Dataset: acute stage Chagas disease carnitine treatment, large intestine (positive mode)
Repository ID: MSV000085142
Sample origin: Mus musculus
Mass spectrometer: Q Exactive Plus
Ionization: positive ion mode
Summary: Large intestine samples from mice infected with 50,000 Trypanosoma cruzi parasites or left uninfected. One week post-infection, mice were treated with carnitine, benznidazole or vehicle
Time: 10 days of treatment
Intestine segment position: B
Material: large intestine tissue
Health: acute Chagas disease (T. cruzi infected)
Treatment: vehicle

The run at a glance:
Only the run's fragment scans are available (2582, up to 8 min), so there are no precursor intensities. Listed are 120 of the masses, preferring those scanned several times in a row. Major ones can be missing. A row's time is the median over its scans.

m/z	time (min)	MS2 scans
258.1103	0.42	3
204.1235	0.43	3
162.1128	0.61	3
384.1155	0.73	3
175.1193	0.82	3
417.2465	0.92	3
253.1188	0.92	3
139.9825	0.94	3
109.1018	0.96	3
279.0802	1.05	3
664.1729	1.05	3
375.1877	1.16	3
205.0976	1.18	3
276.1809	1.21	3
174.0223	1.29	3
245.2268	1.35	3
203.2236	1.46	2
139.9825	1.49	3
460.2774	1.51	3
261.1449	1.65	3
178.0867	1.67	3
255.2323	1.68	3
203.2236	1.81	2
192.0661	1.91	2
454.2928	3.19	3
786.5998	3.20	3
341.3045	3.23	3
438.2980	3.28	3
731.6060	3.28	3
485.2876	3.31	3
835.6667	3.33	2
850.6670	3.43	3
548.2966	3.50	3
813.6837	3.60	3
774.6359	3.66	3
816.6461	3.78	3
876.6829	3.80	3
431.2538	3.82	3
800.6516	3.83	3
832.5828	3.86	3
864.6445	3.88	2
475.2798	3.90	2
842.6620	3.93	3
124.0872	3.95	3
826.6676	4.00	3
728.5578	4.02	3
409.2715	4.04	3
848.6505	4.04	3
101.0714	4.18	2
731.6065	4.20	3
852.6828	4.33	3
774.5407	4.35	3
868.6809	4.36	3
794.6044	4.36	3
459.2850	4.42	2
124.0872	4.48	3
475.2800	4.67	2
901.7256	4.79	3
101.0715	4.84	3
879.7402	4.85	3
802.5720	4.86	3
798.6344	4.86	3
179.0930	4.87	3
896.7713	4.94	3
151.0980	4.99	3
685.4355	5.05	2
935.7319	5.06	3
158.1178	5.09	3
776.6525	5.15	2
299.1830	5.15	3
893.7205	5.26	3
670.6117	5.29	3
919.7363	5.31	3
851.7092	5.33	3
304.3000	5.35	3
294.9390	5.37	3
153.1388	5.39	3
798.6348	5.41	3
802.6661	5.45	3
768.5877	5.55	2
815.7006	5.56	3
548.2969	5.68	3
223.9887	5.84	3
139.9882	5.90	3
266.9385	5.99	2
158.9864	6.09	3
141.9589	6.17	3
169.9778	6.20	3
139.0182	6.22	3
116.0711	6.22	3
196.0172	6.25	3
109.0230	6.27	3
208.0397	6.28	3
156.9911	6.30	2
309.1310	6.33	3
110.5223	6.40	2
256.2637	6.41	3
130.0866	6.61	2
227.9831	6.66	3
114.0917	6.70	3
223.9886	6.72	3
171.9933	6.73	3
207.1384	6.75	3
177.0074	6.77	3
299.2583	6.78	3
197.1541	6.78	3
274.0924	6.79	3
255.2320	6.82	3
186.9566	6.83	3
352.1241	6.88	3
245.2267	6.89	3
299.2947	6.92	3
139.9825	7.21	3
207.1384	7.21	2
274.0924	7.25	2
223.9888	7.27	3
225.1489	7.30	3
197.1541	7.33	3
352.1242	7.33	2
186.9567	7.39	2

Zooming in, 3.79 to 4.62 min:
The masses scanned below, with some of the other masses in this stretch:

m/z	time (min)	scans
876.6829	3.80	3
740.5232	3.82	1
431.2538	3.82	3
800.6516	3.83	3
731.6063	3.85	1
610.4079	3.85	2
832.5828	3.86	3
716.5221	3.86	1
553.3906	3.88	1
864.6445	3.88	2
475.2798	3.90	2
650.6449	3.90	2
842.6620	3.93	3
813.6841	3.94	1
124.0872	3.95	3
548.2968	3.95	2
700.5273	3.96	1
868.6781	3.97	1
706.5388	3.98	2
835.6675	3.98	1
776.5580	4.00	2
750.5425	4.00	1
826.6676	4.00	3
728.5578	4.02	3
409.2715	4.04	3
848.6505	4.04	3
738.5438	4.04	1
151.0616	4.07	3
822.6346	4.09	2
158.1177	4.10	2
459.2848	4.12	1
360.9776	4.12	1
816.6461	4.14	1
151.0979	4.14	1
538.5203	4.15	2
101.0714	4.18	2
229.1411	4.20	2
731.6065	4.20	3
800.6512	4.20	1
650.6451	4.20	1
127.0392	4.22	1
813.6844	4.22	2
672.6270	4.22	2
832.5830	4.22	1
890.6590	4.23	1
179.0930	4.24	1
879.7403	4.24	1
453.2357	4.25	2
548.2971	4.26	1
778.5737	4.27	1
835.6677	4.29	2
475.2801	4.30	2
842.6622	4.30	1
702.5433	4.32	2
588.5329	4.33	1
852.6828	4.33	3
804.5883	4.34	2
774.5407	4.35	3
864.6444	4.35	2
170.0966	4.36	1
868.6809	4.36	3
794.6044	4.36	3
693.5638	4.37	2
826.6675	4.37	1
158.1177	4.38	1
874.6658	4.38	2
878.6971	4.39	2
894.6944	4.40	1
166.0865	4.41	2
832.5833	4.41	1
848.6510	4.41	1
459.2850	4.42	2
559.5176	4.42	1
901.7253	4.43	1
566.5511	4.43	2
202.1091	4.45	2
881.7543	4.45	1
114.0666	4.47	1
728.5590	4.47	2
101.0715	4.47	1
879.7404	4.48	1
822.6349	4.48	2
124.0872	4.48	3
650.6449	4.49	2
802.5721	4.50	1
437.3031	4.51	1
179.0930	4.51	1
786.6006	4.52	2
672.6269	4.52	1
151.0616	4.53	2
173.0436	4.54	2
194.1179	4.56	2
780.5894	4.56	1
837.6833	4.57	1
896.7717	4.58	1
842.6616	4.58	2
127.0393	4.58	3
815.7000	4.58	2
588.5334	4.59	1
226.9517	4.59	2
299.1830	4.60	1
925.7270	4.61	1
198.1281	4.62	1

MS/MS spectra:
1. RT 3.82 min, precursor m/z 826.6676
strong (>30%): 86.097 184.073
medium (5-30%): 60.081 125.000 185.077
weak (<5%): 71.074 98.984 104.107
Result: Level 3: PC O-40:3 | C48H92NO7P | [M+H]+.
Peaks:
  60.081 C3H10N+
  86.097 C5H12N+
  125.000 C2H6O4P+
  184.073 C5H15NO4P+

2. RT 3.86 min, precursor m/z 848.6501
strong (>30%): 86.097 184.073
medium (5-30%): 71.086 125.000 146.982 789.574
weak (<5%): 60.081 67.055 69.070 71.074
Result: Elutes with scan 1, and the two masses fit one molecule, C48H92NO7P, as [M+H]+ there and [M+Na]+ here. Without that clue: Likely formula C50H90NO7P ([M+H]+, ion C50H91NO7P+). (p = 0.86).
Peaks:
  60.081 C3H10N+
  67.055 C5H7+
  69.070 C5H9+
  71.086 C5H11+
  86.097 C5H12N+
  125.000 C2H6O4P+
  184.073 C5H15NO4P+

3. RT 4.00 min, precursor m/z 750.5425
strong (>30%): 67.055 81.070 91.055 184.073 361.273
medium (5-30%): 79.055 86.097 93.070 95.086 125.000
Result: Ion formula C41H78NNaO7P+; adduct and structure open. (p = 0.92). Likely class: Glycerophospholipids. This ion alone may not settle the call.
Peaks:
  67.055 C5H7+
  79.055 C6H7+
  81.070 C6H9+
  86.097 C5H12N+
  91.055 C7H7+
  93.070 C7H9+
  95.086 C7H11+

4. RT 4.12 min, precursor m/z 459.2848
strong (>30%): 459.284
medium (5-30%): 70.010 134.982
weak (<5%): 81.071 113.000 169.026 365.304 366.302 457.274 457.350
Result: Likely formula C22H45O6P ([M+Na]+, ion C22H45NaO6P+). This ion alone may not settle the call. (p = 0.73).
Peaks:
  81.071 C6H9+
  134.982 CH5NaO4P+
  365.304 C21H42NaO3+ (loss of CH3O3P)
  459.284 precursor

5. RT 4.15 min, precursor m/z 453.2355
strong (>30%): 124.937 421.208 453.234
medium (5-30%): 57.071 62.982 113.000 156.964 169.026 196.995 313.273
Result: Small ions: 57.071 C4H9+.

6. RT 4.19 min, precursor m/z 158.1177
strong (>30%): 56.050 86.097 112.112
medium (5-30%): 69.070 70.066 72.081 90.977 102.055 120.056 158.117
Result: Likely formula C8H15NO2 ([M+H]+, ion C8H16NO2+). (p = 0.85).
Ranked candidates for C8H15NO2 [M+H]+:
  2-(ethenylamino)-4-methylpentanoic acid, C=CNC(CC(C)C)C(=O)O, p=0.13
  2-methyl-4-(2-methylpropyl)-1,3-oxazolidin-5-one, CC(C)CC1NC(C)OC1=O, p=0.04
  none of these, p=0.83
Peaks:
  56.050 C3H6N+ (loss of C5H10O2)
  69.070 C5H9+ (loss of C3H7NO2)
  70.066 C4H8N+ (loss of C4H8O2)
  72.081 C4H10N+ (loss of C4H6O2)
  86.097 C5H12N+ (loss of C3H4O2)
  102.055 C4H8NO2+ (loss of C4H8)
  112.112 C7H14N+ (loss of CH2O2)
  158.117 precursor

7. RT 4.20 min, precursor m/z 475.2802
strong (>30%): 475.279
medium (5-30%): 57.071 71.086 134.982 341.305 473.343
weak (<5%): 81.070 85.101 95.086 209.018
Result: [M+Na]+ of C22H45O7P; probably CCCCCCCCCCCCCCCCCC(=O)OCC(O)COP(=O)(O)OC or a near isomer. (p = 0.75). Likely class: Glycerophospholipids.
Peaks:
  57.071 C4H9+
  71.086 C5H11+
  81.070 C6H9+
  85.101 C6H13+
  95.086 C7H11+
  134.982 CH5NaO4P+
  209.018 C4H11NaO6P+
  341.305 C21H41O3+ (loss of CH4NaO4P)
  475.279 precursor

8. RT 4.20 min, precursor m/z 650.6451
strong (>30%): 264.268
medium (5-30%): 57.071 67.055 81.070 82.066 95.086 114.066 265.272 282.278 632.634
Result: The fragments point to ceramide: Cer 18:1;O2/24:0, C42H83NO3, [M+H]+.
Peaks:
  57.071 C4H9+
  67.055 C5H7+
  81.070 C6H9+
  82.066 C5H8N+
  95.086 C7H11+
  264.268 C18H34N+
  282.278 C18H36NO+
  632.634 C42H82NO2+ (loss of H2O)

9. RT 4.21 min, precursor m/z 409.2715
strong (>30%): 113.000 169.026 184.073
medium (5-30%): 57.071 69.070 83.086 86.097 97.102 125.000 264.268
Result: Small ions: 97.102 C7H13+, 86.097 C5H12N+, 83.086 C6H11+, 69.070 C5H9+, 57.071 C4H9+.

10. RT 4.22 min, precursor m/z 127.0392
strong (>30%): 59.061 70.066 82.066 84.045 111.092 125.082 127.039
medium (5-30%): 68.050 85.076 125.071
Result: Unassigned.

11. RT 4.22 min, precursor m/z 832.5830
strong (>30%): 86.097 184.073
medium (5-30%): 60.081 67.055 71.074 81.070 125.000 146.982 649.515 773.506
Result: Best ion formula, uncertain: C46H84NNaO8P+. (p = 0.57). Likely class: Glycerophospholipids.
Peaks:
  60.081 C3H10N+
  67.055 C5H7+
  81.070 C6H9+
  86.097 C5H12N+
  146.982 C2H5NaO4P+

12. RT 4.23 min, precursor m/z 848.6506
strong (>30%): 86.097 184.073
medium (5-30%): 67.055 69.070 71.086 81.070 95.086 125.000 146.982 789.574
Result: This mass peaks at the same time as that of scan 1, and the two masses fit one molecule, C48H92NO7P, as [M+H]+ there and [M+Na]+ here. Going by this scan only: Likely formula C50H90NO7P ([M+H]+, ion C50H91NO7P+). (p = 0.84).
Peaks:
  67.055 C5H7+
  69.070 C5H9+
  71.086 C5H11+
  81.070 C6H9+
  86.097 C5H12N+
  95.086 C7H11+
  125.000 C2H6O4P+
  184.073 C5H15NO4P+

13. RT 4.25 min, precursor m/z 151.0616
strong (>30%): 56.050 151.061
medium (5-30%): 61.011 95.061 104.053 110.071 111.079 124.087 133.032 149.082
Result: Best ion formula, uncertain: C6H7N4O+.

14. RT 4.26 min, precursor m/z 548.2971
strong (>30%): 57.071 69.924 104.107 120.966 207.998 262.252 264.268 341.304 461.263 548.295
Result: A weak lead: LPS 18:0, C24H48NO9P, [M+Na]+. (p = 0.67).
Peaks:
  57.071 C4H9+
  104.107 C5H14NO+
  207.998 C3H8NNaO6P+
  264.268 C16H35NNa+
  341.304 C21H41O3+
  461.263 C21H43NaO7P+ (loss of C3H5NO2)
  548.295 precursor

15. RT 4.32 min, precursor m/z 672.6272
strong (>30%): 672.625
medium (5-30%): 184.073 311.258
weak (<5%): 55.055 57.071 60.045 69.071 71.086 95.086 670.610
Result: Elutes with scan 8, and together they fit one molecule, C42H83NO3, as [M+H]+ there and [M+Na]+ here. Going by this scan only: Small ions: 95.086 C7H11+, 71.086 C5H11+, 69.071 C5H9+, 60.045 C2H6NO+, 57.071 C4H9+, 55.055 C4H7+.

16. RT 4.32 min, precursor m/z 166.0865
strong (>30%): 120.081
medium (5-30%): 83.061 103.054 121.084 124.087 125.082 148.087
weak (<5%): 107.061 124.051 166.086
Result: [M+H]+ of C9H11NO2, probably Phenylalanine, NC(Cc1ccccc1)C(=O)O. (p = 0.89). Likely class: Carboxylic acids and derivatives.
Ranked candidates for C9H11NO2 [M+H]+:
  Phenylalanine, NC(Cc1ccccc1)C(=O)O, p=0.89
  none of these, p=0.11
Peaks:
  103.054 C8H7+ (loss of CH5NO2)
  120.081 C8H10N+ phenylalanine immonium
  166.086 precursor

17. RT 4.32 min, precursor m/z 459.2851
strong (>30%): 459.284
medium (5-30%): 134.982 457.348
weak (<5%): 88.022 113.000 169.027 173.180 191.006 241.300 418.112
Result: Best ion formula, uncertain: C22H45NaO6P+. This ion alone may not settle the call.

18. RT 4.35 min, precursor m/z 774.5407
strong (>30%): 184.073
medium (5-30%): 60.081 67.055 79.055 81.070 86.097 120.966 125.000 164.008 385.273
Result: Best ion formula, uncertain: C45H77NO7P+. (p = 0.87). Likely class: Glycerophospholipids. A better scan would help confirm this.
Peaks:
  60.081 C3H10N+
  67.055 C5H7+
  79.055 C6H7+
  81.070 C6H9+
  86.097 C5H12N+
  125.000 C2H6O4P+
  184.073 C5H15NO4P+

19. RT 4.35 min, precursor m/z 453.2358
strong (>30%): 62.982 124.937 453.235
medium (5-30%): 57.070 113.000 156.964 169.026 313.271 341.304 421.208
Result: Small ions: 57.070 C4H9+.

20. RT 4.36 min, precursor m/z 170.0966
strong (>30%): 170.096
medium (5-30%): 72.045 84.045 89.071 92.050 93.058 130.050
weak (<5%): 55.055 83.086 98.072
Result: Ion formula C12H12N+; adduct and structure open.

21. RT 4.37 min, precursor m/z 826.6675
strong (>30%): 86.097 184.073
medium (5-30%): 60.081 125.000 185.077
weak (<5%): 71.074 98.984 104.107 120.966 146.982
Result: Likely formula C48H92NO7P ([M+H]+, ion C48H93NO7P+). (p = 0.82). Likely class: Glycerophospholipids. A better scan would help confirm this.
Peaks:
  60.081 C3H10N+
  86.097 C5H12N+
  125.000 C2H6O4P+
  184.073 C5H15NO4P+

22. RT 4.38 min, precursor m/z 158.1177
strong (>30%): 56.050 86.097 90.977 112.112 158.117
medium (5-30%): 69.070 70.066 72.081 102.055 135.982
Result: Likely formula C8H15NO2 ([M+H]+, ion C8H16NO2+). (p = 0.85).
Ranked candidates for C8H15NO2 [M+H]+:
  2-(ethenylamino)-4-methylpentanoic acid, C=CNC(CC(C)C)C(=O)O, p=0.12
  2-methyl-4-(2-methylpropyl)-1,3-oxazolidin-5-one, CC(C)CC1NC(C)OC1=O, p=0.04
  none of these, p=0.84
Peaks:
  56.050 C3H6N+ (loss of C5H10O2)
  69.070 C5H9+ (loss of C3H7NO2)
  70.066 C4H8N+ (loss of C4H8O2)
  72.081 C4H10N+ (loss of C4H6O2)
  86.097 C5H12N+ (loss of C3H4O2)
  102.055 C4H8NO2+ (loss of C4H8)
  112.112 C7H14N+ (loss of CH2O2)
  158.117 precursor

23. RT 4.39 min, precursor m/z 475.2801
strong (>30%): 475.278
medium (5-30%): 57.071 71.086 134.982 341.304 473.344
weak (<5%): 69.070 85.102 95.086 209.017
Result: [M+Na]+ of C22H45O7P; probably CCCCCCCCCCCCCCCCCC(=O)OCC(O)COP(=O)(O)OC or a near isomer. (p = 0.74). Likely class: Glycerophospholipids.
Peaks:
  57.071 C4H9+
  69.070 C5H9+
  71.086 C5H11+
  85.102 C6H13+
  95.086 C7H11+
  134.982 CH5NaO4P+
  341.304 C21H41O3+ (loss of CH4NaO4P)
  475.278 precursor

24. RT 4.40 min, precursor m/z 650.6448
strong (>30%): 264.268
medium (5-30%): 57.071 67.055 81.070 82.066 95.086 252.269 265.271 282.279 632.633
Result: Fragments are those of a ceramide. Mass fits Cer 18:1;O2/24:0, C42H83NO3, as [M+H]+.
Peaks:
  57.071 C4H9+
  67.055 C5H7+
  81.070 C6H9+
  82.066 C5H8N+
  95.086 C7H11+
  252.269 C17H34N+
  264.268 C18H34N+
  282.279 C18H36NO+
  632.633 C42H82NO2+ (loss of H2O)

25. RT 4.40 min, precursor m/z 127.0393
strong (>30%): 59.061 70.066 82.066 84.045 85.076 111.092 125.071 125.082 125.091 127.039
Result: Unassigned.

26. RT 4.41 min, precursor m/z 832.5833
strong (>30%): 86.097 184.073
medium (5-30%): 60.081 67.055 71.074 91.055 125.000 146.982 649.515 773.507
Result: Best ion formula, uncertain: C46H84NNaO8P+. (p = 0.57). Likely class: Glycerophospholipids.
Peaks:
  60.081 C3H10N+
  67.055 C5H7+
  86.097 C5H12N+
  91.055 C7H7+
  146.982 C2H5NaO4P+
  773.507 C43H75NaO8P+ (loss of C3H9N)

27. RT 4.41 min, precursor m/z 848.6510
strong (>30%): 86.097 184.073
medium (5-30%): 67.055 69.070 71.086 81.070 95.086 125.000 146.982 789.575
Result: Appears at about the same time as scan 21, and the two masses fit one molecule, C48H92NO7P, as [M+H]+ there and [M+Na]+ here. Going by this scan only: Likely formula C50H90NO7P ([M+H]+, ion C50H91NO7P+). (p = 0.82).
Peaks:
  67.055 C5H7+
  69.070 C5H9+
  71.086 C5H11+
  81.070 C6H9+
  86.097 C5H12N+
  95.086 C7H11+
  125.000 C2H6O4P+
  184.073 C5H15NO4P+

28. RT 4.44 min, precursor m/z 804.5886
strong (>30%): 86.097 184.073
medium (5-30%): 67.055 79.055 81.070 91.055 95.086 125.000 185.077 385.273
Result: Best ion formula, uncertain: C47H83NO7P+.
Peaks:
  67.055 C5H7+
  79.055 C6H7+
  81.070 C6H9+
  86.097 C5H12N+
  91.055 C7H7+
  95.086 C7H11+
  125.000 C2H6O4P+
  184.073 C5H15NO4P+

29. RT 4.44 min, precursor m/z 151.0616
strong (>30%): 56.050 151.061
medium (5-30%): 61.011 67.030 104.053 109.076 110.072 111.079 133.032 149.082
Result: Best ion formula, uncertain: C6H7N4O+.

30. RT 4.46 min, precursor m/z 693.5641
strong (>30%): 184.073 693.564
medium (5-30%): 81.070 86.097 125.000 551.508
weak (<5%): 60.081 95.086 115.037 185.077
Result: Small ions: 86.097 C5H12N+, 81.070 C6H9+.

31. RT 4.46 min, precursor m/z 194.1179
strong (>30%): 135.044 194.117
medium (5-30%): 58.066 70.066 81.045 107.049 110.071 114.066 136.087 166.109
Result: Likely formula C11H15NO2 ([M+H]+, ion C11H16NO2+). (p = 0.76).
Peaks:
  58.066 C3H8N+ (loss of C8H8O2)
  70.066 C4H8N+ (loss of C7H8O2)
  107.049 C7H7O+ (loss of C4H9NO)
  135.044 C8H7O2+ (loss of C3H9N)
  194.117 precursor

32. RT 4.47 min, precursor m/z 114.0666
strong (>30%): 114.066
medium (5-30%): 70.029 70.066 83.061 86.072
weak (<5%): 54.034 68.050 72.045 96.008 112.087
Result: Ion formula C4H8N3O+; adduct and structure open.

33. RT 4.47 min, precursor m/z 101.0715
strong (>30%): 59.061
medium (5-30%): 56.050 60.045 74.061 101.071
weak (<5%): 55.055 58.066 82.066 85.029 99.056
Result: Likely formula C4H8N2O ([M+H]+, ion C4H9N2O+). (p = 0.81).
Peaks:
  56.050 C3H6N+ (loss of CH3NO)
  58.066 C3H8N+ (loss of HNCO)
  59.061 C2H7N2+ (loss of C2H2O)
  60.045 C2H6NO+ (loss of C2H3N)
  74.061 C3H8NO+ (loss of HCN)
  101.071 precursor

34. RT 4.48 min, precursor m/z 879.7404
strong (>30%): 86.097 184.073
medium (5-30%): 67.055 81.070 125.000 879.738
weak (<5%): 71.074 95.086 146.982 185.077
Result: Small ions: 86.097 C5H12N+, 81.070 C6H9+, 67.055 C5H7+.

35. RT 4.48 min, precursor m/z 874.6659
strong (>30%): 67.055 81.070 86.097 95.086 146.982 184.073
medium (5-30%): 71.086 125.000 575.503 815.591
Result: Precursor loses C3H9N to 815.591. Small ions: 95.086 C7H11+, 86.097 C5H12N+, 81.070 C6H9+, 71.086 C5H11+, 67.055 C5H7+.

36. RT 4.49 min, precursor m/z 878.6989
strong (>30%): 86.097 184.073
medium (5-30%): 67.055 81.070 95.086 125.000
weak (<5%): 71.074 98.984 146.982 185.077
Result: A weak lead: PC O-44:5, C52H96NO7P, [M+H]+. (p = 0.51).
Peaks:
  67.055 C5H7+
  81.070 C6H9+
  86.097 C5H12N+
  95.086 C7H11+
  125.000 C2H6O4P+
  184.073 C5H15NO4P+

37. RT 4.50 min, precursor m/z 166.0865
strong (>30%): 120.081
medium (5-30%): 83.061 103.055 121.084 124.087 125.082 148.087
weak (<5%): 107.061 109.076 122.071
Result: [M+H]+ of C9H11NO2, probably Phenylalanine, NC(Cc1ccccc1)C(=O)O. (p = 0.88). Likely class: Carboxylic acids and derivatives.
Ranked candidates for C9H11NO2 [M+H]+:
  Phenylalanine, NC(Cc1ccccc1)C(=O)O, p=0.88
  none of these, p=0.12
Peaks:
  103.055 C8H7+ (loss of CH5NO2)
  120.081 C8H10N+ phenylalanine immonium

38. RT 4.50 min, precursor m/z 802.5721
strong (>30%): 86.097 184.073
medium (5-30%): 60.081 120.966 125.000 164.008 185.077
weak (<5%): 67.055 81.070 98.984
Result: Best ion formula, uncertain: C45H82NNaO7P+. This ion alone may not settle the call. (p = 0.67).
Peaks:
  60.081 C3H10N+
  86.097 C5H12N+
  164.008 C2H8NNaO4P+

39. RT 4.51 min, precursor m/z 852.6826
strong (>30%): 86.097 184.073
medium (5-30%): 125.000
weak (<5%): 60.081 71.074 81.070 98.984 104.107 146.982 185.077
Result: A weak lead: PC O-42:4, C50H94NO7P, [M+H]+. (p = 0.68).
Peaks:
  60.081 C3H10N+
  86.097 C5H12N+
  125.000 C2H6O4P+
  184.073 C5H15NO4P+

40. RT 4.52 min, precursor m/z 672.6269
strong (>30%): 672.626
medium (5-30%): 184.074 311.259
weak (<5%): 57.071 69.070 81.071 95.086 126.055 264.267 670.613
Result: Comes out with scan 24, and together they fit one molecule, C42H83NO3, as [M+H]+ there and [M+Na]+ here. Going by this scan only: Small ions: 126.055 C6H8NO2+, 95.086 C7H11+, 81.071 C6H9+, 69.070 C5H9+, 57.071 C4H9+. Candidate ion formulas, none certain: C42H83NNaO3+, score 0.11.

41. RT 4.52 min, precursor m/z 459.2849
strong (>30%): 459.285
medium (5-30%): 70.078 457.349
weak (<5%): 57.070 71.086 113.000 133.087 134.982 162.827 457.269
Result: Likely formula C22H45O6P ([M+Na]+, ion C22H45NaO6P+). This ion alone may not settle the call. (p = 0.76).
Peaks:
  57.070 C4H9+
  71.086 C5H11+
  134.982 CH5NaO4P+
  459.285 precursor

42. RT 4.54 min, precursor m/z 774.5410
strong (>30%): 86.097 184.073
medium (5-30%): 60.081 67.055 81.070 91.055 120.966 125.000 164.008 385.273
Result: Best ion formula, uncertain: C45H77NO7P+. (p = 0.88). Likely class: Glycerophospholipids. A better scan would help confirm this.
Peaks:
  60.081 C3H10N+
  67.055 C5H7+
  81.070 C6H9+
  86.097 C5H12N+
  91.055 C7H7+
  125.000 C2H6O4P+
  184.073 C5H15NO4P+

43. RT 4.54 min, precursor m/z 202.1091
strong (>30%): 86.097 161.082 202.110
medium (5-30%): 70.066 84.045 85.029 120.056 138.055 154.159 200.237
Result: Best ion formula, uncertain: C10H12N5+. A better scan would help confirm this.

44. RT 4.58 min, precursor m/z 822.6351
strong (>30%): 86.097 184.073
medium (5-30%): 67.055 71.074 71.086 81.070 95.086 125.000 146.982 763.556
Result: Probably PC O-40:5, C48H88NO7P, as [M+H]+. (p = 0.87).
Peaks:
  67.055 C5H7+
  71.086 C5H11+
  81.070 C6H9+
  86.097 C5H12N+
  95.086 C7H11+
  125.000 C2H6O4P+
  184.073 C5H15NO4P+

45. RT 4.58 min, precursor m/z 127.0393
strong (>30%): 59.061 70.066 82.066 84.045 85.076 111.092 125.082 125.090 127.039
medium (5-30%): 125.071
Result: Not annotated.

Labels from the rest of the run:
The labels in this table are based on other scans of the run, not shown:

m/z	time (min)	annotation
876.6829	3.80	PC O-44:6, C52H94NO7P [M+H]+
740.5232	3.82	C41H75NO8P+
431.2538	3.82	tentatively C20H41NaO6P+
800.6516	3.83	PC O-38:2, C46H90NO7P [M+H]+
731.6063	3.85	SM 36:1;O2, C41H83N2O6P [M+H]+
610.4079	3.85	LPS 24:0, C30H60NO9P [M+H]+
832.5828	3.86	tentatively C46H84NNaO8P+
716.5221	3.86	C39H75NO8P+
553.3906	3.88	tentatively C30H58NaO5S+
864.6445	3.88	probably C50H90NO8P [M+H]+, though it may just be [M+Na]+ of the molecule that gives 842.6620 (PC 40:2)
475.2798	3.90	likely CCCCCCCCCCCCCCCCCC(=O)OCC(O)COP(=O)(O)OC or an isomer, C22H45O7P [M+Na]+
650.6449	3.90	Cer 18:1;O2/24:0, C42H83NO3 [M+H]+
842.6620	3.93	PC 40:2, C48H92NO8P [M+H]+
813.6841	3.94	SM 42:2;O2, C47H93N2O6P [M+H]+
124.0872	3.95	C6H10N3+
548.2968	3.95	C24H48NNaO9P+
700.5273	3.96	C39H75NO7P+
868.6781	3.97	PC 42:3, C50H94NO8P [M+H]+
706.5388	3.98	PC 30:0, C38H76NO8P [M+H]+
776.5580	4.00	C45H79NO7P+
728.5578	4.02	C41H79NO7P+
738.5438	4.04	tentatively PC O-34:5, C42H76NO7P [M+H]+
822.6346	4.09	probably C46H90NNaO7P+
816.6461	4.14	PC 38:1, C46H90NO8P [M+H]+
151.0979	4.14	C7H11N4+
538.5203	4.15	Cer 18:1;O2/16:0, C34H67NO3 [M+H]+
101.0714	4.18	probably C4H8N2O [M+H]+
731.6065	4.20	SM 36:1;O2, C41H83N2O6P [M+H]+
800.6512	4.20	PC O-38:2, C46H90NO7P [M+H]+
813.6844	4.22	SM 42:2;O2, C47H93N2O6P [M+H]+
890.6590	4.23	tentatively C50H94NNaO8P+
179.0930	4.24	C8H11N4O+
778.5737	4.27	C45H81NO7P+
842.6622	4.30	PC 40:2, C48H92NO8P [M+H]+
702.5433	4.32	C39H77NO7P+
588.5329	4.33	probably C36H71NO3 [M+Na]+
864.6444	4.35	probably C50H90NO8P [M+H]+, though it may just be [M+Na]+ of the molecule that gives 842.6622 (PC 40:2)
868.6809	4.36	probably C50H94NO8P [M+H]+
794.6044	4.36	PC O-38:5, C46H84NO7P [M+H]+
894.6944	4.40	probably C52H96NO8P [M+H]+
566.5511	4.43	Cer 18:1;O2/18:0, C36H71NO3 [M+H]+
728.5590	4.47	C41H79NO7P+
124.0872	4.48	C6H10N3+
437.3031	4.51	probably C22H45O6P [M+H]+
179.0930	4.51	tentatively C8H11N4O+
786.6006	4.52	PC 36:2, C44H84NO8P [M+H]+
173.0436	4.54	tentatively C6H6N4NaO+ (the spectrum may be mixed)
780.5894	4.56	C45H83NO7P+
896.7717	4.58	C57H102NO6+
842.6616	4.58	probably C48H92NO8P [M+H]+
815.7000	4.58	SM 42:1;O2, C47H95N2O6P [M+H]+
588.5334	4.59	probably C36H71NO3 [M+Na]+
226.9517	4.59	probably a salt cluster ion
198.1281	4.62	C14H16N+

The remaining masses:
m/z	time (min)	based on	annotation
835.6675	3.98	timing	probably [M+Na]+ of the molecule that gives 813.6841 (SM 42:2;O2)
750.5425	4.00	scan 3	probably C41H78NNaO7P+
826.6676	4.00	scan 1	PC O-40:3, C48H92NO7P [M+H]+
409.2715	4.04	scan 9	no label
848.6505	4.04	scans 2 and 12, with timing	probably C50H90NO7P [M+H]+, though it may just be [M+Na]+ of the molecule that gives 826.6676 (PC O-40:3)
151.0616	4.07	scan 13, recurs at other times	tentatively C6H7N4O+ (perhaps background, or a peak's tail)
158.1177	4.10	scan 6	probably C8H15NO2 [M+H]+
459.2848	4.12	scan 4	probably C22H45O6P [M+Na]+
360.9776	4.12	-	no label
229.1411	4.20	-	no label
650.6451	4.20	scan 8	Cer 18:1;O2/24:0, C42H83NO3 [M+H]+
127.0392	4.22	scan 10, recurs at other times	no label (perhaps background, or a peak's tail)
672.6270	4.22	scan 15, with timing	probably [M+Na]+ of the molecule that gives 650.6451 (Cer 18:1;O2/24:0)
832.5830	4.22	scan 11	tentatively C46H84NNaO8P+
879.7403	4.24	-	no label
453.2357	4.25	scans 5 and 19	no label
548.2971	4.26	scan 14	tentatively LPS 18:0, C24H48NO9P [M+Na]+
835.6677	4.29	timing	probably [M+Na]+ of the molecule that gives 813.6844 (SM 42:2;O2)
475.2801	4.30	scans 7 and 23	likely CCCCCCCCCCCCCCCCCC(=O)OCC(O)COP(=O)(O)OC or an isomer, C22H45O7P [M+Na]+
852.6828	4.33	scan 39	tentatively PC O-42:4, C50H94NO7P [M+H]+
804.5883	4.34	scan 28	tentatively C47H83NO7P+
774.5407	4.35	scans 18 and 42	tentatively C45H77NO7P+
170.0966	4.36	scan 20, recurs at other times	probably C12H12N+ (perhaps background, or a peak's tail)
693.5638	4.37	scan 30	no label
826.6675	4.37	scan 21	probably C48H92NO7P [M+H]+
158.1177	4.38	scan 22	probably C8H15NO2 [M+H]+
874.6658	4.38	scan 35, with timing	probably [M+Na]+ of the molecule that gives 852.6828 (tentatively PC O-42:4)
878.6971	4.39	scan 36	tentatively PC O-44:5, C52H96NO7P [M+H]+
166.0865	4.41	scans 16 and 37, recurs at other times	likely Phenylalanine, C9H11NO2 [M+H]+ (perhaps background, or a peak's tail)
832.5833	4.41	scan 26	tentatively C46H84NNaO8P+
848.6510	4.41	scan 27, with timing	probably C50H90NO7P [M+H]+, though it may just be [M+Na]+ of the molecule that gives 826.6675 (C48H92NO7P)
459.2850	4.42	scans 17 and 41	probably C22H45O6P [M+Na]+
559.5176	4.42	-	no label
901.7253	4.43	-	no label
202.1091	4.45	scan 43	tentatively C10H12N5+
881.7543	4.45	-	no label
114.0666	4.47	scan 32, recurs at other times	probably C4H8N3O+ (perhaps background, or a peak's tail)
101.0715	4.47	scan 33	probably C4H8N2O [M+H]+
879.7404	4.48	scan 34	no label
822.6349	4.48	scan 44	likely PC O-40:5, C48H88NO7P [M+H]+
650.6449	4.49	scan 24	Cer 18:1;O2/24:0, C42H83NO3 [M+H]+
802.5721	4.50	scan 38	tentatively C45H82NNaO7P+
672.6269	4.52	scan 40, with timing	probably [M+Na]+ of the molecule that gives 650.6449 (Cer 18:1;O2/24:0)
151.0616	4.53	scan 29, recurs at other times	tentatively C6H7N4O+ (perhaps background, or a peak's tail)
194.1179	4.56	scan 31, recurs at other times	probably C11H15NO2 [M+H]+ (perhaps background, or a peak's tail)
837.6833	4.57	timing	probably [M+Na]+ of the molecule that gives 815.7000 (SM 42:1;O2)
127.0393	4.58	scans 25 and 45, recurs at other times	no label (perhaps background, or a peak's tail)
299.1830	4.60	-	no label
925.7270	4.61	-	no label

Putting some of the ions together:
- At 3.94 min, 2 masses probably come from one molecule, SM 42:2;O2 (C47H93N2O6P): 813.6841 [M+H]+ and 835.6675 [M+Na]+.
- At 4.20 min, 2 masses probably come from one molecule, Cer 18:1;O2/24:0 (C42H83NO3): 650.6451 [M+H]+ and 672.6270 [M+Na]+.
- At 4.22 min, 2 masses probably come from one molecule, SM 42:2;O2 (C47H93N2O6P): 813.6844 [M+H]+ and 835.6677 [M+Na]+.
- At 4.33 min, 2 masses probably come from one molecule, tentatively PC O-42:4 (C50H94NO7P): 852.6828 [M+H]+ and 874.6658 [M+Na]+.
- At 4.49 min, 2 masses probably come from one molecule, Cer 18:1;O2/24:0 (C42H83NO3): 650.6449 [M+H]+ and 672.6269 [M+Na]+.
- At 4.58 min, 2 masses probably come from one molecule, SM 42:1;O2 (C47H95N2O6P): 815.7000 [M+H]+ and 837.6833 [M+Na]+.